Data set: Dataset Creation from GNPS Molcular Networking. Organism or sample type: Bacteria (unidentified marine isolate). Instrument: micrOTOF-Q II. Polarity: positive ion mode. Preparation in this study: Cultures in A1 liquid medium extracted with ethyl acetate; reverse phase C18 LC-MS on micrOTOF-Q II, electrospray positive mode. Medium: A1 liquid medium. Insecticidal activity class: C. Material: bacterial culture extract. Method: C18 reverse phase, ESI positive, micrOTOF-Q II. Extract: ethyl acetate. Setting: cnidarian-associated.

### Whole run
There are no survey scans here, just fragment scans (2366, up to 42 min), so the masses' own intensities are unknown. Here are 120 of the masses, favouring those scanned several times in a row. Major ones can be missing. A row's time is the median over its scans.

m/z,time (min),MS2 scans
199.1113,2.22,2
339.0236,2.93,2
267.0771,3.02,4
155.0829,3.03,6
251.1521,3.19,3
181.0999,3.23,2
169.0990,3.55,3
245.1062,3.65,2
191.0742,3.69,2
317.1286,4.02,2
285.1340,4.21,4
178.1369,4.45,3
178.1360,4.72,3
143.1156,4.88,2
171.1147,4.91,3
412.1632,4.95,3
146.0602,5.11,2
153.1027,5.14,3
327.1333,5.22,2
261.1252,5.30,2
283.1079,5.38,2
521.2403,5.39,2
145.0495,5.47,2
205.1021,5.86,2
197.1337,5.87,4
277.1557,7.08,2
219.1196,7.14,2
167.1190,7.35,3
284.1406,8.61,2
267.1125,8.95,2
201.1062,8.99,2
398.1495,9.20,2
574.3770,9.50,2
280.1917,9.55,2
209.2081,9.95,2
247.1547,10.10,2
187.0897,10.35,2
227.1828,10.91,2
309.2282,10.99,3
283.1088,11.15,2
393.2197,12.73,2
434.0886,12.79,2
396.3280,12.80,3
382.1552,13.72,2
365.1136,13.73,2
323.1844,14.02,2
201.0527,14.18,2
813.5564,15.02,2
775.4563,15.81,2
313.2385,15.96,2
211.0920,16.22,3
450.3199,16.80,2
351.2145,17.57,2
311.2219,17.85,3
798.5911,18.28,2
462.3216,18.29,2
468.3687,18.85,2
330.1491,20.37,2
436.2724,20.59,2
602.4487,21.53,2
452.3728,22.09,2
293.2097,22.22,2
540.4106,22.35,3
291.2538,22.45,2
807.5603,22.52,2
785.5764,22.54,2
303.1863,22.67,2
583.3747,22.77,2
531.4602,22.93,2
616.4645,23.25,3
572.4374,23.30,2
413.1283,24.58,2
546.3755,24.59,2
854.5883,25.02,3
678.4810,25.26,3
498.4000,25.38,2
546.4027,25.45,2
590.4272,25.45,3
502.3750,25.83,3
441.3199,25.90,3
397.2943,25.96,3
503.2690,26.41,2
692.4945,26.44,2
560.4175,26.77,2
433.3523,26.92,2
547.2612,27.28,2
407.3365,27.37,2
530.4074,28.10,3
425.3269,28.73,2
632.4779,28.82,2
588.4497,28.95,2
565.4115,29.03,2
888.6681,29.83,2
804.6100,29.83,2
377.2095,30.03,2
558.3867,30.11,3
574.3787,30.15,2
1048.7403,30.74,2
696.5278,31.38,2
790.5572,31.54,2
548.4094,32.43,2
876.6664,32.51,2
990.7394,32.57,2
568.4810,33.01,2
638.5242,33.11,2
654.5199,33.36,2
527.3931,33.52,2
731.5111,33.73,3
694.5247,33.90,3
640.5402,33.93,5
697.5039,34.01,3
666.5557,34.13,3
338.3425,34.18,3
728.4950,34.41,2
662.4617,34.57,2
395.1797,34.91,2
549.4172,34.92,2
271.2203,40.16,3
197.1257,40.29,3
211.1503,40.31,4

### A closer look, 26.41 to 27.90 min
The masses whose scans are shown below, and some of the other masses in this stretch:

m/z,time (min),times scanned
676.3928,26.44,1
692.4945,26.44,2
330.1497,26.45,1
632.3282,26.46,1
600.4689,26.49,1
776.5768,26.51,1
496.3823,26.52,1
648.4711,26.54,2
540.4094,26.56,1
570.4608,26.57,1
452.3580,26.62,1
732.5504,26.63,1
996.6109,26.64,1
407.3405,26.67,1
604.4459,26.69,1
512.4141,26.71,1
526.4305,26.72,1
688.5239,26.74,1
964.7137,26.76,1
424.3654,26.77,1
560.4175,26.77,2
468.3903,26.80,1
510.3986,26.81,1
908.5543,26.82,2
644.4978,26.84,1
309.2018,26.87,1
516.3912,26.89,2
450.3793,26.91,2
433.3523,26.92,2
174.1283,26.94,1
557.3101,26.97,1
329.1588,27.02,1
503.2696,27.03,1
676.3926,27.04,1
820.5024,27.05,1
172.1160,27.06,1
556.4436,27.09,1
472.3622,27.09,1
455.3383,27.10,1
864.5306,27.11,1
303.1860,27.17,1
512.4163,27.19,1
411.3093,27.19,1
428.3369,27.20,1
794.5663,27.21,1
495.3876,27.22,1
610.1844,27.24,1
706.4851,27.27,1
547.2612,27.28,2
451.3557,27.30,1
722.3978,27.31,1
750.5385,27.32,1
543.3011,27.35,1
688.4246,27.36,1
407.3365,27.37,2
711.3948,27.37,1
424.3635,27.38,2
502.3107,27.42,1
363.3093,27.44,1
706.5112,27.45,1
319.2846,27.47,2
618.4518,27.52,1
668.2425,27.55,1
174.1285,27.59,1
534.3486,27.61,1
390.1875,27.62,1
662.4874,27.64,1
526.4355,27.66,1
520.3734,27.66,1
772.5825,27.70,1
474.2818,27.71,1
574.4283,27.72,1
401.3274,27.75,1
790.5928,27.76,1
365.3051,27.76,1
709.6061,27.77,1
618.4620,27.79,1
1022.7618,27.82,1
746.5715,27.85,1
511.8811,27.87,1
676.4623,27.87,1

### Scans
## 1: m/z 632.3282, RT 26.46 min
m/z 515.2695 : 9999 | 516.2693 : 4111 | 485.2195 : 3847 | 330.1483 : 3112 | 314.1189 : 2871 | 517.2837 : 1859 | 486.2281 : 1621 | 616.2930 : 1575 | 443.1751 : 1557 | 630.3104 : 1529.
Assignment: Candidate ion formulas, none certain: C30H50NO13+, score 0.20; C34H50NO8S+, score 0.10. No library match.

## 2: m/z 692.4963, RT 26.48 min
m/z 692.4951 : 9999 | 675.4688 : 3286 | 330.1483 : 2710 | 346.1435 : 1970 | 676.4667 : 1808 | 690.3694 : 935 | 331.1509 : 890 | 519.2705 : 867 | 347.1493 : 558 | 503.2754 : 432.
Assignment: Best ion formula, uncertain: C36H70NO11+. A better scan would help confirm this.

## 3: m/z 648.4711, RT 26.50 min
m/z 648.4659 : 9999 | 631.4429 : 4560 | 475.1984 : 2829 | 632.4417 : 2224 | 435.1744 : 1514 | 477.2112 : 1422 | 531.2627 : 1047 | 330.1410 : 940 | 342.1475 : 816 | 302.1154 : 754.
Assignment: Best ion formula, uncertain: C34H66NO10+. A better scan would help confirm this.

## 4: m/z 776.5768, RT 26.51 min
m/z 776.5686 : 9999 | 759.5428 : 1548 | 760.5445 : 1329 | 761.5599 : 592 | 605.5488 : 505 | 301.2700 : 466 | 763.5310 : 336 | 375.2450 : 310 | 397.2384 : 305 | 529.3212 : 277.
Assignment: Mass differences fit NH3 to 759.5428. Formula: undetermined. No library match.

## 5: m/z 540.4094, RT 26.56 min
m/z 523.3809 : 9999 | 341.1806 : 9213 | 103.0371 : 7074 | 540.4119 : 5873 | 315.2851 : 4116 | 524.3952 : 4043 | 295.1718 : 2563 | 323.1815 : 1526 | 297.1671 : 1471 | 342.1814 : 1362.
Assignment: Mass differences fit NH3 to 523.3809. Formula: undetermined. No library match.

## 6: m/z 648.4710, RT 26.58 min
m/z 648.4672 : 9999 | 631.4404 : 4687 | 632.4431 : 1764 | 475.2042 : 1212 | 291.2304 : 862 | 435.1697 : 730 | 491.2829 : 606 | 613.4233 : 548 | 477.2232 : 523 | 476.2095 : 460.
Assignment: C34H66NO10+; most likely C34H62O10 as [M+NH4]+. No structure assigned. A better scan would help confirm this. (p = 0.75).
Peaks: 291.2304: C19H31O2+; 491.2829: C24H43O10+; 631.4404: C34H63O10+; 648.4672: C34H66NO10+ precursor
Structure candidates for C34H62O10 [M+NH4]+, most likely first: 0.13 CCCCCCCCCCc1ccc(OCCOCCOCCOCCOCCOCCOCCOCCOCCO)cc1 (in silico); 0.06 CCC(C)(C)c1ccc(OCCOCCOCCOCCOCCOCCOCCOCCOCCO)c(C(C)(C)CC)c1; 0.81 none of these

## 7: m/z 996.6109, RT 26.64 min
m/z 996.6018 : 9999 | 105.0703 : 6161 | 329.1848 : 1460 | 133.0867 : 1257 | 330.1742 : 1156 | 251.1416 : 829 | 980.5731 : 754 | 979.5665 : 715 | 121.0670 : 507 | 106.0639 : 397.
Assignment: By mass alone: 106.0639 C7H8N+, 105.0703 C8H9+. Formula: undetermined. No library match.

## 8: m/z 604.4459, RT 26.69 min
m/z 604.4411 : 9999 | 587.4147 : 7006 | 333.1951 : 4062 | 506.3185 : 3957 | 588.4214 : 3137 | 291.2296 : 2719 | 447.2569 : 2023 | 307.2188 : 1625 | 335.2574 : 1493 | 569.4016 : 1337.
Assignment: Best ion formula, uncertain: C32H62NO9+. A better scan would help confirm this.

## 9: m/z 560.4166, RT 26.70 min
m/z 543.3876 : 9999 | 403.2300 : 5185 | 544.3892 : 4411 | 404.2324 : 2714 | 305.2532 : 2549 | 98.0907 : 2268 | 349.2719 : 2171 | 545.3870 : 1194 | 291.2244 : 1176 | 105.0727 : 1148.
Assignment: Best ion formula, uncertain: C30H58NO8+. A better scan would help confirm this. (p = 0.79).
Peaks: 403.2300: C20H35O8+; 543.3876: C30H55O8+

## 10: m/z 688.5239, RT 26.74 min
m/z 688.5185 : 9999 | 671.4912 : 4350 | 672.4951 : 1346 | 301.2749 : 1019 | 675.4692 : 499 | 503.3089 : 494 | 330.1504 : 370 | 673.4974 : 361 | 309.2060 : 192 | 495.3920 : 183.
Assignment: Best ion formula, uncertain: C34H74NO12+. (p = 0.80).
Peaks: 301.2749: C21H35N+•; 309.2060: C18H29O4+; 671.4912: C34H71O12+; 688.5185: C34H74NO12+ precursor

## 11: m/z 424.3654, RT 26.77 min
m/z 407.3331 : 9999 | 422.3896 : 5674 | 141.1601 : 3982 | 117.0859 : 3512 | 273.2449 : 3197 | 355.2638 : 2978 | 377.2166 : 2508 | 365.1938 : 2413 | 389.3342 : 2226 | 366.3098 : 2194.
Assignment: Tentatively Laureth-5, CCCCCCCCCCCCOCCOCCOCCOCCOCCO or a related isomer (C22H46O6, [M+NH4]+).

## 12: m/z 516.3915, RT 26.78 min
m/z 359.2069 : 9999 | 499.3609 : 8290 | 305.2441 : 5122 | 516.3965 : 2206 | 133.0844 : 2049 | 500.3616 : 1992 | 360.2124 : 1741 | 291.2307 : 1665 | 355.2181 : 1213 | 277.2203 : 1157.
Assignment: C28H54NO7+; most likely C28H50O7 as [M+NH4]+. No structure assigned. A better scan would help confirm this. (p = 0.75).
Peaks: 359.2069: C18H31O7+; 499.3609: C28H51O7+
Structure candidates for C28H50O7 [M+NH4]+, most likely first: 0.13 CCCCCCCCCCc1ccc(OCCOCCOCCOCCOCCOCCO)cc1; 0.87 none of these

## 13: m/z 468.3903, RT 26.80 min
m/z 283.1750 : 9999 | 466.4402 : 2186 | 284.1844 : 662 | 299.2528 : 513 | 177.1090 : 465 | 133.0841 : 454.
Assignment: Best ion formula, uncertain: C24H54NO7+. (p = 0.58).
Peaks: 283.1750: C12H27O7+
Structure candidates for C24H50O7 [M+NH4]+, most likely first: 0.31 Hexaethylene glycol monododecyl ether, CCCCCCCCCCCCOCCOCCOCCOCCOCCOCCO; 0.04 CC(C)CC(C)CC(OCCOCCOCCOCCOCCOCCO)C(C)(C)C; 0.04 CCCCCCCC(CCCC)OCCOCCOCCOCCOCCOCCO; 0.03 CC(C)CC(C)CC(CC(C)C)OCCOCCOCCOCCOCCOCCO; 0.58 none of these

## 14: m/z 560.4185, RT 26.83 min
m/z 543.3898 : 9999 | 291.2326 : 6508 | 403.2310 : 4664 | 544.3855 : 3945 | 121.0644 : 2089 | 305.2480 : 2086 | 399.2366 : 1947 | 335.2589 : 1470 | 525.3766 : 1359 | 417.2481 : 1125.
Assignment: Best ion formula, uncertain: C30H58NO8+. A better scan would help confirm this. (p = 0.68).
Peaks: 121.0644: C8H9O+; 305.2480: C20H33O2+; 403.2310: C20H35O8+; 417.2481: C21H37O8+; 525.3766: C30H53O7+; 543.3898: C30H55O8+

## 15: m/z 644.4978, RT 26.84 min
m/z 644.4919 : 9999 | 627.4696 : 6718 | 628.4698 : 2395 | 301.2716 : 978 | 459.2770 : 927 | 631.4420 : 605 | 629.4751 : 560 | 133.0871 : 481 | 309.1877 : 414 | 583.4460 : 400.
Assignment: C32H70NO11+; most likely C32H66O11 as [M+NH4]+. No structure assigned.

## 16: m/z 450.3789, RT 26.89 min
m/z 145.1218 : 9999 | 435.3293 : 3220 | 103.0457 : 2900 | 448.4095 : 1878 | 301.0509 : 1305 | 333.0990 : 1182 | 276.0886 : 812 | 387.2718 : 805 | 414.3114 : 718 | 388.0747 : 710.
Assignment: Best ion formula, uncertain: C24H52NO6+. A better scan would help confirm this.

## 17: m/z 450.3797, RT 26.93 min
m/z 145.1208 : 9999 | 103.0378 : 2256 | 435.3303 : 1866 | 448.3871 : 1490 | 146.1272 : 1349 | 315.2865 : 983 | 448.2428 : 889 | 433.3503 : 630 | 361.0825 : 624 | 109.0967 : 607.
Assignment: Best ion formula, uncertain: C24H52NO6+. (p = 0.72).
Peaks: 103.0378: C4H7O3+; 145.1208: C8H17O2+; 315.2865: C19H39O3+; 433.3503: C24H49O6+

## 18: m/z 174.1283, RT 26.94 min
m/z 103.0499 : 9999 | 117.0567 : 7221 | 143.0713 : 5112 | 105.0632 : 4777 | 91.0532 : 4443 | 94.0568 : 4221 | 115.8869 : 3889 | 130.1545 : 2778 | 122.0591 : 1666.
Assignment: C12H16N+; most likely C12H15N as [M+H]+. No structure assigned. Much of the strong signal is not assigned to this ion.

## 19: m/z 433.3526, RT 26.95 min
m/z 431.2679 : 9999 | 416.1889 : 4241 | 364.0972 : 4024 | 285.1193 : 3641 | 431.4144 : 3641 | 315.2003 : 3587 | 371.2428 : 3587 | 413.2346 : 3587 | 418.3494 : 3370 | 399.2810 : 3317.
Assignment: Best ion formula, uncertain: C24H49O6+. Another ion of the same compound would help confirm this.

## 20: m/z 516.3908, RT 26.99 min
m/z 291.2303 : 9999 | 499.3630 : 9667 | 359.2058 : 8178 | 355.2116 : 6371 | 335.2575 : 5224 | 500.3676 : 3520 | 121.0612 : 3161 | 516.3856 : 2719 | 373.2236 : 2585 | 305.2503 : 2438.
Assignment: C28H54NO7+; most likely C28H50O7 as [M+NH4]+. No structure assigned.

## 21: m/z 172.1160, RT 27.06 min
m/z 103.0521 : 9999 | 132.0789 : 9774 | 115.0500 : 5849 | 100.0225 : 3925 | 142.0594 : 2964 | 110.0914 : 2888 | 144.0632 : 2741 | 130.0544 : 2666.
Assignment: Best ion formula, uncertain: C9H18NS+. Much of the strong signal is not assigned to this ion.

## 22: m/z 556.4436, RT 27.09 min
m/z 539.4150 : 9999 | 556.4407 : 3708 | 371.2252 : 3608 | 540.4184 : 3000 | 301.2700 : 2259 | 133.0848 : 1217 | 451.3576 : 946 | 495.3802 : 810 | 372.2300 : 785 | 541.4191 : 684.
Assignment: Tentatively Octaethylene glycol monododecyl ether, CCCCCCCCCCCCOCCOCCOCCOCCOCCOCCOCCOCCO or a related isomer (C28H58O9, [M+NH4]+). (p = 0.69). Class: Organooxygen compounds.
Peaks: 133.0848: C6H13O3+; 371.2252: C16H35O9+; 539.4150: C28H59O9+; 556.4407: C28H62NO9+ precursor

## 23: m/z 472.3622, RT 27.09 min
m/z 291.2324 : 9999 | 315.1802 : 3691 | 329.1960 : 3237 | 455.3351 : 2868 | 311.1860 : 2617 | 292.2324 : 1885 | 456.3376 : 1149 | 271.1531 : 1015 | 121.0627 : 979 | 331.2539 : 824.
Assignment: C26H50NO6+; most likely C26H46O6 as [M+NH4]+. No structure assigned. Much of the strong signal is not assigned to this ion.

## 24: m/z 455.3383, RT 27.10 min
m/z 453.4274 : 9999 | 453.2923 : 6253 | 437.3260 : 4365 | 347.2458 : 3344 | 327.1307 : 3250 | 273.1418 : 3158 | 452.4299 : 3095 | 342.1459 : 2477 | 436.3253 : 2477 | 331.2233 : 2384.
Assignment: Comes out with scan 23, and the two masses fit one molecule, C26H46O6, as [M+NH4]+ there and [M+H]+ here. The ion is then C26H47O6+.

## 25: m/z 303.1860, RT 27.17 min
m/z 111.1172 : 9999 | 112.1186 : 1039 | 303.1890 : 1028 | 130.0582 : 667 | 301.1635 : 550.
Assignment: By mass alone: 111.1172 C8H15+. Candidate ion formulas, none certain: C21H23N2+, score 0.29. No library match.

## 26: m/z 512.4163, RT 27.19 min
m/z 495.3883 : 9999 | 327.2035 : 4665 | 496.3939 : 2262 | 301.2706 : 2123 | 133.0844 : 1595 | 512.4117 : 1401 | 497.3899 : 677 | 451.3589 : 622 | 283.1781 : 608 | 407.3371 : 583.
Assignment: Tentatively Dodecylheptaglycol, CCCCCCCCCCCCOCCOCCOCCOCCOCCOCCOCCO or a related isomer (C26H54O8, [M+NH4]+). (p = 0.59). Class: Organooxygen compounds.
Peaks: 133.0844: C6H13O3+; 451.3589: C24H51O7+; 495.3883: C26H55O8+; 512.4117: C26H58NO8+ precursor

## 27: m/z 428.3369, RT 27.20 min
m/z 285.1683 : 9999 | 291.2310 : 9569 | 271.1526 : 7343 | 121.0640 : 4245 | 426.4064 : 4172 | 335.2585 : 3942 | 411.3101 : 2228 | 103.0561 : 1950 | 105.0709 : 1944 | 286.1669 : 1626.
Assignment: C24H46NO5+; most likely C24H42O5 as [M+NH4]+. No structure assigned. (p = 0.79).
Peaks: 121.0640: C8H9O+; 271.1526: C14H23O5+; 285.1683: C15H25O5+; 335.2585: C21H35O3+; 411.3101: C24H43O5+

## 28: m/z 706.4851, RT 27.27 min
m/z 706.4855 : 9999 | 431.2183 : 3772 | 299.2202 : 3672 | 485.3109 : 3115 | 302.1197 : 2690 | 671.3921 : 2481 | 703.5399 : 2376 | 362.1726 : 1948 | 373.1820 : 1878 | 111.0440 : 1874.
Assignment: By mass alone: 111.0440 C6H7O2+. Formula: undetermined. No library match.

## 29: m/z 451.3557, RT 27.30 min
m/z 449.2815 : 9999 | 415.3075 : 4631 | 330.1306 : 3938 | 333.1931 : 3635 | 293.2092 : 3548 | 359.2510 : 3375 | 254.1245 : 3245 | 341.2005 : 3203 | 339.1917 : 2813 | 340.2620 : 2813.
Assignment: Best ion formula, uncertain: C26H47N2O4+.

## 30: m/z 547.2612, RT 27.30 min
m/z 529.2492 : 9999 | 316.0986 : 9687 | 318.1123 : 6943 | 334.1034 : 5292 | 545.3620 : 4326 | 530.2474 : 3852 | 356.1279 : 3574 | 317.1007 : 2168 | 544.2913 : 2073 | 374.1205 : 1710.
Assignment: Best ion formula, uncertain: C35H35N2O4+. (p = 0.58).
Peaks: 316.0986: C23H12N2+•; 318.1123: C20H16NO3+; 356.1279: C23H18NO3+; 529.2492: C35H33N2O3+
Structure candidates for C35H34N2O4 [M+H]+, most likely first: 0.38 Cc1ncccc1NC(=O)c1ccc2c(c1)C(=O)CC1CC(O)(c3ccccc3)C(C)(O)CC21Cc1ccccc1; 0.62 none of these

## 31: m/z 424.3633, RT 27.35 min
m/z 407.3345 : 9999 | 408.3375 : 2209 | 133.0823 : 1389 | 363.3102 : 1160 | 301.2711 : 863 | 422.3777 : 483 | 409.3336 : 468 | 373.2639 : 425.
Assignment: Tentatively Laureth-5, CCCCCCCCCCCCOCCOCCOCCOCCOCCO or a related isomer (C22H46O6, [M+NH4]+). (p = 0.64). Class: Organooxygen compounds.
Peaks: 363.3102: C20H43O5+; 407.3345: C22H47O6+

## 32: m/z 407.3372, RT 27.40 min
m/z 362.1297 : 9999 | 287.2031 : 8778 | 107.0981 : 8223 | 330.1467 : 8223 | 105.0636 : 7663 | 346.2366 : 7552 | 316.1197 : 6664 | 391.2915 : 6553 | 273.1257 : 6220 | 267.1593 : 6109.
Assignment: Appears at about the same time as scan 31, and together they fit one molecule, C22H46O6, as [M+NH4]+ there and [M+H]+ here. That would make the ion C22H47O6+.

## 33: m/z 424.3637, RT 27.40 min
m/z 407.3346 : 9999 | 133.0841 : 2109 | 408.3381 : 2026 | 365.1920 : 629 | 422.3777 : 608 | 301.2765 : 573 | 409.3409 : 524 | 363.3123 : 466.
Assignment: Tentatively Laureth-5, CCCCCCCCCCCCOCCOCCOCCOCCOCCO or a related isomer (C22H46O6, [M+NH4]+). (p = 0.65). Class: Organooxygen compounds.
Peaks: 407.3346: C22H47O6+

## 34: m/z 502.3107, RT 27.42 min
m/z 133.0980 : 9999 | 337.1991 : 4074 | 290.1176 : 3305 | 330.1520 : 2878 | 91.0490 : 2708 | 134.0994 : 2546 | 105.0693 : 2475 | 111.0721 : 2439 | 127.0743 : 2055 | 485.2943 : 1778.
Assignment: By mass alone: 105.0693 C8H9+. Formula: undetermined. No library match.

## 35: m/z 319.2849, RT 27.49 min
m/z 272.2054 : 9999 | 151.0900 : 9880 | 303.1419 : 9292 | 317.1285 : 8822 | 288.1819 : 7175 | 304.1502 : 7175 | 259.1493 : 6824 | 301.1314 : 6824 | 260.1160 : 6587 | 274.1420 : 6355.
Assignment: Formula: undetermined. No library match.

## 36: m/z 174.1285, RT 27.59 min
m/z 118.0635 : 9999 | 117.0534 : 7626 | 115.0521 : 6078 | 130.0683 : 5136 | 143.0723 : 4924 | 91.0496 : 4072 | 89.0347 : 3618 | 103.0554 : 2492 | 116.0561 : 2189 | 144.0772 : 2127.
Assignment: Best ion formula, uncertain: C12H16N+. This spectrum alone may not be enough to confirm it. Much of the strong signal is not assigned to this ion.

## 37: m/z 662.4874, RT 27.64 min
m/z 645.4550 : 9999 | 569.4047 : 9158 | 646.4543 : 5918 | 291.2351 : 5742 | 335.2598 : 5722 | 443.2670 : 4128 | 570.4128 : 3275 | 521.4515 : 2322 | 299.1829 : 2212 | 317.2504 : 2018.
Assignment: Best ion formula, uncertain: C35H68NO10+. (p = 0.82).
Peaks: 299.1829: C16H27O5+; 335.2598: C24H33N+•; 521.4515: C33H61O4+; 569.4047: C32H57O8+; 570.4128: C32H58O8+•; 645.4550: C35H65O10+

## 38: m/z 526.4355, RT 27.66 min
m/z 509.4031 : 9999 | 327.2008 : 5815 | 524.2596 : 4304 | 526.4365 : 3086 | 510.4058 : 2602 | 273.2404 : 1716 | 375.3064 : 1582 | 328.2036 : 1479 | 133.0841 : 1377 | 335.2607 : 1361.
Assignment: C27H60NO8+; most likely C27H56O8 as [M+NH4]+. No structure assigned. A better scan would help confirm this. (p = 0.73).
Peaks: 273.2404: C16H33O3+; 327.2008: C14H31O8+; 509.4031: C27H57O8+
Structure candidates for C27H56O8 [M+NH4]+, most likely first: 0.17 CCCCCCCCCCCCCOCCOCCOCCOCCOCCOCCOCCO; 0.06 CC(C)CCCCCCCCCCOCCOCCOCCOCCOCCOCCOCCO; 0.77 none of these

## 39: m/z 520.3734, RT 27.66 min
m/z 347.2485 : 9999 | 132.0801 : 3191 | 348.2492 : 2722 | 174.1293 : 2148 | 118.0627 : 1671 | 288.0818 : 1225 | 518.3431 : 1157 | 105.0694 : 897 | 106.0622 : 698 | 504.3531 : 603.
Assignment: By mass alone: 132.0801 C9H10N+, 105.0694 C8H9+. Formula: undetermined. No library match.

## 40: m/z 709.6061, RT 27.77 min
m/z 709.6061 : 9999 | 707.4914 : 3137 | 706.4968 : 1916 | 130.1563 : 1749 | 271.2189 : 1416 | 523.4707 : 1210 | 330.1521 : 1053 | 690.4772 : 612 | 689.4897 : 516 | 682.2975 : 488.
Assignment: Formula: undetermined. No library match.

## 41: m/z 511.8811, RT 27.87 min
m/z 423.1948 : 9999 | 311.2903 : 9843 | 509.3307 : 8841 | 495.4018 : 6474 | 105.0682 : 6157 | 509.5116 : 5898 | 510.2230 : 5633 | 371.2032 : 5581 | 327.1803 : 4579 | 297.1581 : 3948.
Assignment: Formula: undetermined. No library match.

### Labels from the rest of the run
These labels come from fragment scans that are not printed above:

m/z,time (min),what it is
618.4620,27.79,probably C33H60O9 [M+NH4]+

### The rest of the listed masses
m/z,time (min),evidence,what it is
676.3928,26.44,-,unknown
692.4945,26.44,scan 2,tentatively C36H70NO11+
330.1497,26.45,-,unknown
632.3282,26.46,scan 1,unknown
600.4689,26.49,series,"likely an ethoxylated polymer, one of a series 44.026 Da apart in neutral mass"
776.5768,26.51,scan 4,unknown
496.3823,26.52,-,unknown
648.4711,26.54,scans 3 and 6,probably C34H62O10 [M+NH4]+
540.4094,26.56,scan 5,unknown
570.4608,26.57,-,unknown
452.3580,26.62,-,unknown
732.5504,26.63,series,"likely an ethoxylated polymer, one of a series 44.026 Da apart in neutral mass"
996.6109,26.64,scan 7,unknown
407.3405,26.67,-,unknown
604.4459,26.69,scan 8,tentatively C32H62NO9+
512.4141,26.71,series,"likely an ethoxylated polymer, one of a series 44.026 Da apart in neutral mass"
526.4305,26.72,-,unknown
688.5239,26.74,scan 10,"tentatively C34H74NO12+, in a PEG-type series, so probably a contaminant"
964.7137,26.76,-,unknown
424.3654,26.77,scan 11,"tentatively Laureth-5 or an isomer, C22H46O6 [M+NH4]+, usually a lab contaminant"
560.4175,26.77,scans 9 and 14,tentatively C30H58NO8+
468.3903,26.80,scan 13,tentatively C24H54NO7+
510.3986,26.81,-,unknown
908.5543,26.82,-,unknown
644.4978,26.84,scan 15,"probably C32H66O11 [M+NH4]+, in a PEG-type series, so probably a contaminant"
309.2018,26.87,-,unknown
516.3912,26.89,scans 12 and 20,probably C28H50O7 [M+NH4]+
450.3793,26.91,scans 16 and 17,tentatively C24H52NO6+
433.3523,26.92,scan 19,tentatively C24H49O6+
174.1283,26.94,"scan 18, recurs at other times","probably C12H15N [M+H]+ (the spectrum may be mixed) (perhaps background, or a peak's tail)"
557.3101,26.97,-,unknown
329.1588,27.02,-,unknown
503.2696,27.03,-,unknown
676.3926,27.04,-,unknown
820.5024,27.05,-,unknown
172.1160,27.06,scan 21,tentatively C9H18NS+ (the spectrum may be mixed)
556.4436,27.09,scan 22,"tentatively Octaethylene glycol monododecyl ether or an isomer, C28H58O9 [M+NH4]+, usually a lab contaminant"
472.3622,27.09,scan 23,probably C26H46O6 [M+NH4]+ (the spectrum may be mixed)
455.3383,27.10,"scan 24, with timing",probably [M+H]+ of the molecule that gives 472.3622 (C26H46O6)
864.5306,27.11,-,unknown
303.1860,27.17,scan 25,unknown
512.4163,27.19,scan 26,"tentatively Dodecylheptaglycol or an isomer, C26H54O8 [M+NH4]+, usually a lab contaminant"
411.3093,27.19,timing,probably [M+H]+ of the molecule that gives 428.3369 (C24H42O5)
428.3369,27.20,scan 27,probably C24H42O5 [M+NH4]+
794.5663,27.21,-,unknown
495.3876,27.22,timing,"probably [M+H]+ of the molecule that gives 512.4163 (tentatively Dodecylheptaglycol or an isomer), usually a lab contaminant"
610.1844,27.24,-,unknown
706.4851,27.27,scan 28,unknown
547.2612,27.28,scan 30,tentatively C35H35N2O4+
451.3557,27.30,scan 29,tentatively C26H47N2O4+
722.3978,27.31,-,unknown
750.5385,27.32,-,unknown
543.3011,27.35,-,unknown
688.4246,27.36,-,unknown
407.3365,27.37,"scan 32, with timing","probably [M+H]+ of the molecule that gives 424.3635 (tentatively Laureth-5 or an isomer), usually a lab contaminant"
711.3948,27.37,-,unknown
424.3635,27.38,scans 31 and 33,"tentatively Laureth-5 or an isomer, C22H46O6 [M+NH4]+, usually a lab contaminant"
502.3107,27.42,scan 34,unknown
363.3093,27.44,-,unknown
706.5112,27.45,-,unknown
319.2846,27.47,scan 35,unknown
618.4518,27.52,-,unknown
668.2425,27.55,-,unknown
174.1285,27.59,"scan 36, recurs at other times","tentatively C12H16N+ (the spectrum may be mixed) (perhaps background, or a peak's tail)"
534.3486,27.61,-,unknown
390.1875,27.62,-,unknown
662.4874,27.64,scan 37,tentatively C35H68NO10+
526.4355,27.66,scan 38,"probably C27H56O8 [M+NH4]+, in a PEG-type series, so probably a contaminant"
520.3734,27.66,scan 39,unknown
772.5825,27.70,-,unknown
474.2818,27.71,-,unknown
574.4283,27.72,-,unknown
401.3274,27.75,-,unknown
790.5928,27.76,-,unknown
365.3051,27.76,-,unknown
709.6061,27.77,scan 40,unknown
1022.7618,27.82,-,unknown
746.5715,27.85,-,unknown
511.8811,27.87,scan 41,unknown
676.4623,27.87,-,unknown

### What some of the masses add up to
- At 27.09 min, 2 masses probably come from one molecule, C26H46O6: 472.3622 [M+NH4]+ and 455.3383 [M+H]+.
- At 27.19 min, 2 masses probably come from one molecule, tentatively Dodecylheptaglycol or an isomer (C26H54O8), usually a lab contaminant: 512.4163 [M+NH4]+ and 495.3876 [M+H]+.
- At 27.20 min, 2 masses probably come from one molecule, C24H42O5: 428.3369 [M+NH4]+ and 411.3093 [M+H]+.
- At 27.38 min, 2 masses probably come from one molecule, tentatively Laureth-5 or an isomer (C22H46O6), usually a lab contaminant: 424.3635 [M+NH4]+ and 407.3365 [M+H]+.